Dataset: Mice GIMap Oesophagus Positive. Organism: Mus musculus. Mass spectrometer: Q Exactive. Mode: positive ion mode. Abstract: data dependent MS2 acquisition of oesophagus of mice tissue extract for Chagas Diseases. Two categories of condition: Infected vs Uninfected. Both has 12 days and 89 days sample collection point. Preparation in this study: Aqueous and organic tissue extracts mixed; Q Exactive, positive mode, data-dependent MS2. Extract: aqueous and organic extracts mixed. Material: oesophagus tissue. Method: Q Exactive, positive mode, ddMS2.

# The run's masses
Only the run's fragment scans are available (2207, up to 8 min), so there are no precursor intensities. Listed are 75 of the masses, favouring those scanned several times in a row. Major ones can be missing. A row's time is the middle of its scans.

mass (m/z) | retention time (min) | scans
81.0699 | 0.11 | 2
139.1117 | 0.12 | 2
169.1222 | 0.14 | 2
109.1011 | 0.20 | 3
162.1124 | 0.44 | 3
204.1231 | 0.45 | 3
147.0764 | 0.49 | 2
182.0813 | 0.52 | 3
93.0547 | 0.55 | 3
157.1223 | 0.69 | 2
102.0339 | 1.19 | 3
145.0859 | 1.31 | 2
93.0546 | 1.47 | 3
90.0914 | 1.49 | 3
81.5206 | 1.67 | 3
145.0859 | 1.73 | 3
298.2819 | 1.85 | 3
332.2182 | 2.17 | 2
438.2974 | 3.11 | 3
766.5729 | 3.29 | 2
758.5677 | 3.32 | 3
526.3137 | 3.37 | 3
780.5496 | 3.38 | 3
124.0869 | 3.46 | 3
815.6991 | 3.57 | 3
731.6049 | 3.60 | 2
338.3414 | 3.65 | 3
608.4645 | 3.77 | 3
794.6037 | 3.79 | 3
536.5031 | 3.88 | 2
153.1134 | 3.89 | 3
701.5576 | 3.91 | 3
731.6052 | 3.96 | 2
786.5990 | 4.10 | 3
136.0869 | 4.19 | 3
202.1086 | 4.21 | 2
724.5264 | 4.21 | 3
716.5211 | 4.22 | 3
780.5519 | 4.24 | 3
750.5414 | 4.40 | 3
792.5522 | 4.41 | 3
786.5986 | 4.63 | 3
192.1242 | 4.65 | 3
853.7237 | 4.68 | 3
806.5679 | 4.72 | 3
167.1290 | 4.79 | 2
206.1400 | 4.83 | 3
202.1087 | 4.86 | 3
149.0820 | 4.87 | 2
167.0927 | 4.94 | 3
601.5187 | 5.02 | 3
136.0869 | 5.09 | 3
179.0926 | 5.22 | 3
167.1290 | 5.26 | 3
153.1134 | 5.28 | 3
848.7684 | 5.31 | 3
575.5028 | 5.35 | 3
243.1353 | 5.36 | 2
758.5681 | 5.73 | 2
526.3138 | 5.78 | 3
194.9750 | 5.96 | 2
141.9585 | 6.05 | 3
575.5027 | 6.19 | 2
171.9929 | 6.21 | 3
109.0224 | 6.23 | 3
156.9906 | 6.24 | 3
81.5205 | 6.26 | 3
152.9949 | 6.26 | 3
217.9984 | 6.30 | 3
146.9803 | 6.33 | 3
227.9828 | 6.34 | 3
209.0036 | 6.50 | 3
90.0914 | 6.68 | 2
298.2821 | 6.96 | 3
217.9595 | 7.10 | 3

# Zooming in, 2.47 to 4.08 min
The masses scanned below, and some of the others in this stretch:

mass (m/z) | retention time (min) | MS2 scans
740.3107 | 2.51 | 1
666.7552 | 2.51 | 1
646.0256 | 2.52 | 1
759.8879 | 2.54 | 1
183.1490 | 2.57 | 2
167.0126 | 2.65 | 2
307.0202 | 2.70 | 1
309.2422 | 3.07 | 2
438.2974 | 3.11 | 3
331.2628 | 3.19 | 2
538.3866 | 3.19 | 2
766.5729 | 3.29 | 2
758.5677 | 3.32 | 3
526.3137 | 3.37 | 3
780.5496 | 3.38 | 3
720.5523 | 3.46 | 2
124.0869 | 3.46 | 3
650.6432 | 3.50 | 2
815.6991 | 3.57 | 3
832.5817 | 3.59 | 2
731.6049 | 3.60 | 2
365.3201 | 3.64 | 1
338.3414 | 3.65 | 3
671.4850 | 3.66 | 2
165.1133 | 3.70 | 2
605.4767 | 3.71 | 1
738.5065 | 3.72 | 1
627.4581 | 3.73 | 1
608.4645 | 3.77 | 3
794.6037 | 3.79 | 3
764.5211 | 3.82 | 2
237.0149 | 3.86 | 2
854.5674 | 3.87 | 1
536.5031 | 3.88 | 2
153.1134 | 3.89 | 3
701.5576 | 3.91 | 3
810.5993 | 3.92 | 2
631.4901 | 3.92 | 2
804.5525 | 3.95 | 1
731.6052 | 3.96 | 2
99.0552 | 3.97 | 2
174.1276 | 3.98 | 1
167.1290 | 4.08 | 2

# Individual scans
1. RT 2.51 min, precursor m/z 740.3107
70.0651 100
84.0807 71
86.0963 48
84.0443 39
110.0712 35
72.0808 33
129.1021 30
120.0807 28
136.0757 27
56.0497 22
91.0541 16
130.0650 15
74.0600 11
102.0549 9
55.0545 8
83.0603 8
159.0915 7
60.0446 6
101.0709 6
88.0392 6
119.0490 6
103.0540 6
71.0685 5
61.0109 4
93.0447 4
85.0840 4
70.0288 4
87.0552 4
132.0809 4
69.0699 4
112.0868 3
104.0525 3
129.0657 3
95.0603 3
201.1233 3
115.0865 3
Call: Low-mass fragments fit 159.0915 C10H11N2+, 136.0757 C8H10NO+, 130.0650 C9H8N+, 129.1021 C6H13N2O+, 120.0807 C8H10N+, 110.0712 C5H8N3+, 103.0540 C8H7+, 102.0549 C4H8NO2+, 101.0709 C4H9N2O+, 91.0541 C7H7+, 88.0392 C3H6NO2+, 86.0963 C5H12N+, 84.0807 C5H10N+, 84.0443 C4H6NO+, 83.0603 C4H7N2+, 74.0600 C3H8NO+, 72.0808 C4H10N+, 70.0651 C4H8N+, 60.0446 C2H6NO+, 56.0497 C3H6N+, 55.0545 C4H7+.

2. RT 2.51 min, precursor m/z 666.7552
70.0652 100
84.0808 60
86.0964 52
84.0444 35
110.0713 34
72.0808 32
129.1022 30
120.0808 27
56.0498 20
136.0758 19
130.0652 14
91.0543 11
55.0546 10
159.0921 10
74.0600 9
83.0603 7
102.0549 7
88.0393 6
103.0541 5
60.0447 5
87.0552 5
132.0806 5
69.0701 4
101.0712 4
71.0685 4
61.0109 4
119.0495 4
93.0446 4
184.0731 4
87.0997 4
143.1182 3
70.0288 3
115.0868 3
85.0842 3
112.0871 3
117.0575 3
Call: Low-mass fragments fit 159.0921 C10H11N2+, 136.0758 C8H10NO+, 130.0652 C9H8N+, 129.1022 C6H13N2O+, 120.0808 C8H10N+, 110.0713 C5H8N3+, 103.0541 C8H7+, 102.0549 C4H8NO2+, 91.0543 C7H7+, 88.0393 C3H6NO2+, 87.0552 C3H7N2O+, 86.0964 C5H12N+, 84.0808 C5H10N+, 84.0444 C4H6NO+, 83.0603 C4H7N2+, 74.0600 C3H8NO+, 72.0808 C4H10N+, 70.0652 C4H8N+, 60.0447 C2H6NO+, 56.0498 C3H6N+, 55.0546 C4H7+.

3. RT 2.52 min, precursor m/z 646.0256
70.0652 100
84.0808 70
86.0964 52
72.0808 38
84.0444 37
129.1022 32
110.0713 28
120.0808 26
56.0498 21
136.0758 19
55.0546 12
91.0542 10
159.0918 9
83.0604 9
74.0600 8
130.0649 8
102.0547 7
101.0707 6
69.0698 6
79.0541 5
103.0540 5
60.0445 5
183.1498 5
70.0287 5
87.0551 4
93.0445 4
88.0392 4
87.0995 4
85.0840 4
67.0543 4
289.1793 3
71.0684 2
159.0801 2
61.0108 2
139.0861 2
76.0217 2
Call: Low-mass fragments fit 159.0918 C10H11N2+, 136.0758 C8H10NO+, 130.0649 C9H8N+, 129.1022 C6H13N2O+, 120.0808 C8H10N+, 110.0713 C5H8N3+, 103.0540 C8H7+, 102.0547 C4H8NO2+, 101.0707 C4H9N2O+, 91.0542 C7H7+, 86.0964 C5H12N+, 84.0808 C5H10N+, 84.0444 C4H6NO+, 83.0604 C4H7N2+, 79.0541 C6H7+, 74.0600 C3H8NO+, 72.0808 C4H10N+, 70.0652 C4H8N+, 69.0698 C5H9+, 56.0498 C3H6N+, 55.0546 C4H7+.

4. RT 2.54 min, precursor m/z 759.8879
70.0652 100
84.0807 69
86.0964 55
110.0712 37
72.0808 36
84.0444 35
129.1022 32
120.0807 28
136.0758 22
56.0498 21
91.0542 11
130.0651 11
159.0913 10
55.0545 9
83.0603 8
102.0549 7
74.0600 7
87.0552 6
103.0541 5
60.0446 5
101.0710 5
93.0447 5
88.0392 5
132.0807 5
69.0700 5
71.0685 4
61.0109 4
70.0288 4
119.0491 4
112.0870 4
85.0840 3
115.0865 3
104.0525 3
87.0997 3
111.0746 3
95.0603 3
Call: Low-mass fragments fit 159.0913 C10H11N2+, 136.0758 C8H10NO+, 130.0651 C9H8N+, 129.1022 C6H13N2O+, 120.0807 C8H10N+, 110.0712 C5H8N3+, 103.0541 C8H7+, 102.0549 C4H8NO2+, 101.0710 C4H9N2O+, 93.0447 C5H5N2+, 91.0542 C7H7+, 88.0392 C3H6NO2+, 87.0552 C3H7N2O+, 86.0964 C5H12N+, 84.0807 C5H10N+, 84.0444 C4H6NO+, 83.0603 C4H7N2+, 74.0600 C3H8NO+, 72.0808 C4H10N+, 70.0652 C4H8N+, 60.0446 C2H6NO+, 56.0498 C3H6N+, 55.0545 C4H7+.

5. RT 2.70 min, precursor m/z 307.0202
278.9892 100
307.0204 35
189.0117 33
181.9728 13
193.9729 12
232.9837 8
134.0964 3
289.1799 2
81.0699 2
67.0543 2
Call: Ion C13H11N2O3S2+, likely [M+H]+ of C13H10N2O3S2; structure open.
Peaks:
307.0204 = C13H11N2O3S2+ (precursor)
278.9892 = C11H7N2O3S2+ loss of C2H4
189.0117 = C9H5N2OS+ loss of C4H6O2S
181.9728 = C7H4NOS2+ loss of C6H7NO2

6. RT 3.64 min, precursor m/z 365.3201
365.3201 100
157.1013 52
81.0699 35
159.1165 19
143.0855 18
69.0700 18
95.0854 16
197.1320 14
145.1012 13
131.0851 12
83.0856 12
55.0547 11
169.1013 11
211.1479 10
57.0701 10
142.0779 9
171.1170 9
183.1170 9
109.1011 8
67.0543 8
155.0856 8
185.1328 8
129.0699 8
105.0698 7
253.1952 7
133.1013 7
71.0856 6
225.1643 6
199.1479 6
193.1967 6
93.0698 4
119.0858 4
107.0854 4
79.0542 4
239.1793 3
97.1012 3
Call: Ion formula C27H41+; adduct and structure open. Likely class: Steroids and steroid derivatives.
Peaks:
365.3201 = C27H41+ (precursor)
253.1952 = C19H25+ loss of C8H16
239.1793 = C18H23+ loss of C9H18
225.1643 = C17H21+ loss of C10H20
211.1479 = C16H19+ loss of C11H22
199.1479 = C15H19+ loss of C12H22
197.1320 = C15H17+ loss of C12H24
185.1328 = C14H17+ loss of C13H24
183.1170 = C14H15+ loss of C13H26
171.1170 = C13H15+ loss of C14H26
169.1013 = C13H13+ loss of C14H28
159.1165 = C12H15+
157.1013 = C12H13+
155.0856 = C12H11+
145.1012 = C11H13+
143.0855 = C11H11+
142.0779 = C11H10+•
133.1013 = C10H13+
131.0851 = C10H11+
129.0699 = C10H9+
119.0858 = C9H11+
109.1011 = C8H13+
107.0854 = C8H11+
105.0698 = C8H9+
97.1012 = C7H13+
95.0854 = C7H11+
93.0698 = C7H9+
83.0856 = C6H11+
81.0699 = C6H9+
79.0542 = C6H7+
71.0856 = C5H11+
69.0700 = C5H9+
67.0543 = C5H7+
57.0701 = C4H9+
55.0547 = C4H7+

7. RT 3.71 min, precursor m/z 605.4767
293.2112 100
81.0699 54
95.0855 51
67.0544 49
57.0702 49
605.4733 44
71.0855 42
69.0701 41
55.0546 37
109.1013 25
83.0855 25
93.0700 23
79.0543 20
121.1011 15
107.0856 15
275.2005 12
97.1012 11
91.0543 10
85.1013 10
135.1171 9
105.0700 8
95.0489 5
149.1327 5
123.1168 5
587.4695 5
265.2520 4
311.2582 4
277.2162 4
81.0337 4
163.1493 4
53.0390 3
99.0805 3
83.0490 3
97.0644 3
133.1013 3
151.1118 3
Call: Tentative composition C37H65O6+.
Peaks:
605.4733 = C37H65O6+ (precursor)
311.2582 = C19H35O3+
293.2112 = C18H29O3+
277.2162 = C18H29O2+
275.2005 = C18H27O2+
265.2520 = C18H33O+
149.1327 = C11H17+
135.1171 = C10H15+
123.1168 = C9H15+
121.1011 = C9H13+
109.1013 = C8H13+
107.0856 = C8H11+
105.0700 = C8H9+
97.1012 = C7H13+
95.0855 = C7H11+
95.0489 = C6H7O+
93.0700 = C7H9+
91.0543 = C7H7+
85.1013 = C6H13+
83.0855 = C6H11+
81.0699 = C6H9+
79.0543 = C6H7+
71.0855 = C5H11+
69.0701 = C5H9+
67.0544 = C5H7+
57.0702 = C4H9+
55.0546 = C4H7+

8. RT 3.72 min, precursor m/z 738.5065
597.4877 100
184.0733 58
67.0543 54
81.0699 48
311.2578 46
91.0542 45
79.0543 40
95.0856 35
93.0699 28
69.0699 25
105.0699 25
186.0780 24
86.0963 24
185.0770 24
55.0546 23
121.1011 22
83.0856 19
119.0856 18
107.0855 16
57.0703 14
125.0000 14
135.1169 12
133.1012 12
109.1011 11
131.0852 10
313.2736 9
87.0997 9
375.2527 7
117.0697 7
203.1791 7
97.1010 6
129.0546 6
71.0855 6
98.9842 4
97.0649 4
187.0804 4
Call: Ion formula C41H73NO8P+; adduct and structure open. Likely class: Glycerophospholipids.
Peaks:
597.4877 = C39H65O4+ loss of C2H8NO4P
375.2527 = C23H35O4+
313.2736 = C19H37O3+
311.2578 = C19H35O3+
203.1791 = C15H23+
184.0733 = C5H15NO4P+
135.1169 = C10H15+
133.1012 = C10H13+
131.0852 = C10H11+
129.0546 = C6H9O3+
125.0000 = C2H6O4P+
121.1011 = C9H13+
119.0856 = C9H11+
117.0697 = C9H9+
109.1011 = C8H13+
107.0855 = C8H11+
105.0699 = C8H9+
97.1010 = C7H13+
95.0856 = C7H11+
93.0699 = C7H9+
91.0542 = C7H7+
86.0963 = C5H12N+
83.0856 = C6H11+
81.0699 = C6H9+
79.0543 = C6H7+
71.0855 = C5H11+
69.0699 = C5H9+
67.0543 = C5H7+
57.0703 = C4H9+
55.0546 = C4H7+

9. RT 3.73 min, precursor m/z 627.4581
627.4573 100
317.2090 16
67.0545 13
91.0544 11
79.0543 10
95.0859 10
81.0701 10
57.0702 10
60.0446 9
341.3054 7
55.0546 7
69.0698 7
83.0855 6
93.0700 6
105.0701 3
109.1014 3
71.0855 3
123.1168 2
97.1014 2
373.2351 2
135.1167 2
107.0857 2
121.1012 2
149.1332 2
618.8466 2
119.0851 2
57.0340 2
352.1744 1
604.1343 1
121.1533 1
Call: Tentative composition C37H64NaO6+.
Peaks:
627.4573 = C37H64NaO6+ (precursor)
373.2351 = C21H34NaO4+
341.3054 = C21H41O3+
317.2090 = C18H30NaO3+
149.1332 = C11H17+
135.1167 = C10H15+
123.1168 = C9H15+
121.1012 = C9H13+
119.0851 = C9H11+
109.1014 = C8H13+
107.0857 = C8H11+
105.0701 = C8H9+
97.1014 = C7H13+
95.0859 = C7H11+
93.0700 = C7H9+
91.0544 = C7H7+
83.0855 = C6H11+
81.0701 = C6H9+
79.0543 = C6H7+
71.0855 = C5H11+
69.0698 = C5H9+
67.0545 = C5H7+
57.0702 = C4H9+
57.0340 = C3H5O+
55.0546 = C4H7+

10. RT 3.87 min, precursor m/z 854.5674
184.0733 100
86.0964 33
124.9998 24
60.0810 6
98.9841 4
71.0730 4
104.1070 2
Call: phosphatidylcholine; PC 42:10; C50H80NO8P; [M+H]+.
Peaks:
184.0733 = C5H15NO4P+
124.9998 = C2H6O4P+
98.9841 = H4O4P+
86.0964 = C5H12N+
60.0810 = C3H10N+

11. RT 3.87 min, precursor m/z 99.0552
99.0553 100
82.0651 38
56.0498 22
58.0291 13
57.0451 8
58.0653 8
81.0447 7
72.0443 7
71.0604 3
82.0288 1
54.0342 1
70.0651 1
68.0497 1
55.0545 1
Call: Ion formula C4H7N2O+; adduct and structure open.
Peaks:
99.0553 = C4H7N2O+ (precursor)
81.0447 = C4H5N2+ loss of H2O
72.0443 = C3H6NO+ loss of HCN
71.0604 = C3H7N2+ loss of CO
58.0291 = C2H4NO+ loss of C2H3N
57.0451 = C2H5N2+ loss of C2H2O
56.0498 = C3H6N+ loss of HNCO

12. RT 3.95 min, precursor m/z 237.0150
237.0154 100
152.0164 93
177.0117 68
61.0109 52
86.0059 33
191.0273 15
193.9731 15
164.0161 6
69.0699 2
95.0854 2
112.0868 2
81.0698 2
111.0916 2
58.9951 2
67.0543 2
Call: [M+H]+ of C10H8N2OS2; best candidate, uncertain: 2-(4,5-dihydro-1,3-thiazol-2-yl)-1,3-benzothiazol-6-ol, Oc1ccc2nc(C3=NCCS3)sc2c1. Likely class: Benzothiazoles.
Peaks:
237.0154 = C10H9N2OS2+ (precursor)
191.0273 = C9H7N2OS+ loss of CH2S
177.0117 = C8H5N2OS+ loss of C2H4S
164.0161 = C8H6NOS+ loss of C2H3NS
152.0164 = C7H6NOS+ loss of C3H3NS
86.0059 = C3H4NS+ loss of C7H5NOS
61.0109 = C2H5S+ loss of C8H4N2OS
Candidates for C10H8N2OS2 [M+H]+, with the chance of each:
2-(4,5-dihydro-1,3-thiazol-2-yl)-1,3-benzothiazol-6-ol, Oc1ccc2nc(C3=NCCS3)sc2c1, p=0.52
2-(4,5-dihydro-1,3-thiazol-2-yl)-1,2-benzothiazol-3-one, O=c1c2ccccc2sn1C1=NCCS1, p=0.04
2-(4,5-dihydro-1,3-thiazol-2-yl)-1,3-benzothiazol-4-ol, Oc1cccc2sc(C3=NCCS3)nc12, p=0.04
none of these, p=0.40

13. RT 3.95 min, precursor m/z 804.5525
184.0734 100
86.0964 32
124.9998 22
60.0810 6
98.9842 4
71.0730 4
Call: Fragments are those of a phosphatidylcholine. Mass fits PC 38:7, C46H78NO8P, as [M+H]+.
Peaks:
184.0734 = C5H15NO4P+
124.9998 = C2H6O4P+
98.9842 = H4O4P+
86.0964 = C5H12N+
60.0810 = C3H10N+

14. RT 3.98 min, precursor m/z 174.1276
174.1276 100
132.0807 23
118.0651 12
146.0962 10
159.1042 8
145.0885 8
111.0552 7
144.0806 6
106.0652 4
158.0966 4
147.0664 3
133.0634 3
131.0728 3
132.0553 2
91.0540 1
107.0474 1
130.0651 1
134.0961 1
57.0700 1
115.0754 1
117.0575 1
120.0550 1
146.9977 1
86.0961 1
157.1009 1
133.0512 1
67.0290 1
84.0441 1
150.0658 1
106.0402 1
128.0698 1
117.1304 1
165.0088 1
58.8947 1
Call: [M+H]+ of C12H15N; best candidate, uncertain: 2,2,4-Trimethyl-1,2-dihydroquinoline, CC1=CC(C)(C)Nc2ccccc21.
Peaks:
174.1276 = C12H16N+ (precursor)
159.1042 = C11H13N+•
158.0966 = C11H12N+ loss of CH4
146.0962 = C10H12N+ loss of C2H4
145.0885 = C10H11N+•
144.0806 = C10H10N+ loss of C2H6
134.0961 = C9H12N+ loss of C3H4
132.0807 = C9H10N+ loss of C3H6
131.0728 = C9H9N+•
130.0651 = C9H8N+ loss of C3H8
118.0651 = C8H8N+ loss of C4H8
106.0652 = C7H8N+ loss of C5H8
91.0540 = C7H7+ loss of C5H9N
57.0700 = C4H9+ loss of C8H7N
Candidates for C12H15N [M+H]+, with the chance of each:
2,2,4-Trimethyl-1,2-dihydroquinoline, CC1=CC(C)(C)Nc2ccccc21, p=0.63
none of these, p=0.37

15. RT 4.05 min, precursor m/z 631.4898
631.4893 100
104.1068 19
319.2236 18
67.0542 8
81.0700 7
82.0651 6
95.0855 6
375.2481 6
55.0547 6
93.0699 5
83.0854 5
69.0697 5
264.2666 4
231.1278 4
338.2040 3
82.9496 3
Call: Ion formula C37H68NaO6+; adduct and structure open. Likely class: Glycerolipids.
Peaks:
631.4893 = C37H68NaO6+ (precursor)
319.2236 = C18H32NaO3+
95.0855 = C7H11+
93.0699 = C7H9+
83.0854 = C6H11+
81.0700 = C6H9+
69.0697 = C5H9+
67.0542 = C5H7+
55.0547 = C4H7+

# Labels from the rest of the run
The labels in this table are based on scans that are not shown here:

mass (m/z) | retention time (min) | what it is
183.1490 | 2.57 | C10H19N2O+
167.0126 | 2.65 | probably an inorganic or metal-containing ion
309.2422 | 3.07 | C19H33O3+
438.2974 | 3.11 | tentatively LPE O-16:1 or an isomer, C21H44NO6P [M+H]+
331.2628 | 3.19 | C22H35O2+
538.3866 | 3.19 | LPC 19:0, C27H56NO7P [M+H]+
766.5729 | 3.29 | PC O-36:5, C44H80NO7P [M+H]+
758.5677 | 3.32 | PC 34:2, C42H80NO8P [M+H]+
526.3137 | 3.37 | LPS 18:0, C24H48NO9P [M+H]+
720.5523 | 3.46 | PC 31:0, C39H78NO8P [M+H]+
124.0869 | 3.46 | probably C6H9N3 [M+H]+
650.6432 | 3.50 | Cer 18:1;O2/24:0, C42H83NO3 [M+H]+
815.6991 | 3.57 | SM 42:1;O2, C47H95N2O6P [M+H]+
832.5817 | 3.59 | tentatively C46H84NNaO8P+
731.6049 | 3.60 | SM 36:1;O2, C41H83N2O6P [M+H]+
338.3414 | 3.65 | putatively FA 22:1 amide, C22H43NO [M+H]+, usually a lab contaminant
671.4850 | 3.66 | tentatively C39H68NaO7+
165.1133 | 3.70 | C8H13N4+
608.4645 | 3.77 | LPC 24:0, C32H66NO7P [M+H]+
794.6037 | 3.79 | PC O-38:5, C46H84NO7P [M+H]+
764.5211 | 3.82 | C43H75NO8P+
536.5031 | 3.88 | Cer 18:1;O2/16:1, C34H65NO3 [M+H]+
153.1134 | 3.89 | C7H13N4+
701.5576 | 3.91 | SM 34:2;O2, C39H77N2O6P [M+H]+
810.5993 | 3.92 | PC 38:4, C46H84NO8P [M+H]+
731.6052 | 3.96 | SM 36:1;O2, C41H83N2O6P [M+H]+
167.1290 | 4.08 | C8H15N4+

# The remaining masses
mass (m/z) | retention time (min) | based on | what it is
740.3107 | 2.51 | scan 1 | unknown
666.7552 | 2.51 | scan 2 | unknown
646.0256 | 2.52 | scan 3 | unknown
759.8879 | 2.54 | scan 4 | unknown
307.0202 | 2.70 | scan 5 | probably C13H10N2O3S2 [M+H]+
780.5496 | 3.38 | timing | probably [M+Na]+ of the molecule that gives 758.5677 (PC 34:2)
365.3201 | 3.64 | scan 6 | C27H41+
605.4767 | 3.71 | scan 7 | tentatively C37H65O6+
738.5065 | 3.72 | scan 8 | C41H73NO8P+
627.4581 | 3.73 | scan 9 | tentatively C37H64NaO6+
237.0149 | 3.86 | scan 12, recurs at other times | tentatively 2-(4,5-dihydro-1,3-thiazol-2-yl)-1,3-benzothiazol-6-ol, C10H8N2OS2 [M+H]+ (perhaps background, or a peak's tail)
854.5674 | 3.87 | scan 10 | PC 42:10, C50H80NO8P [M+H]+
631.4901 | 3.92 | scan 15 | C37H68NaO6+
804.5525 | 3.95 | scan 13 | PC 38:7, C46H78NO8P [M+H]+
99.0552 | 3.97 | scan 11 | C4H7N2O+
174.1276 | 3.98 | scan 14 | tentatively 2,2,4-Trimethyl-1,2-dihydroquinoline, C12H15N [M+H]+, usually a lab contaminant

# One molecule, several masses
- At 3.32 min, 2 masses probably come from one molecule, PC 34:2 (C42H80NO8P): 758.5677 [M+H]+ and 780.5496 [M+Na]+.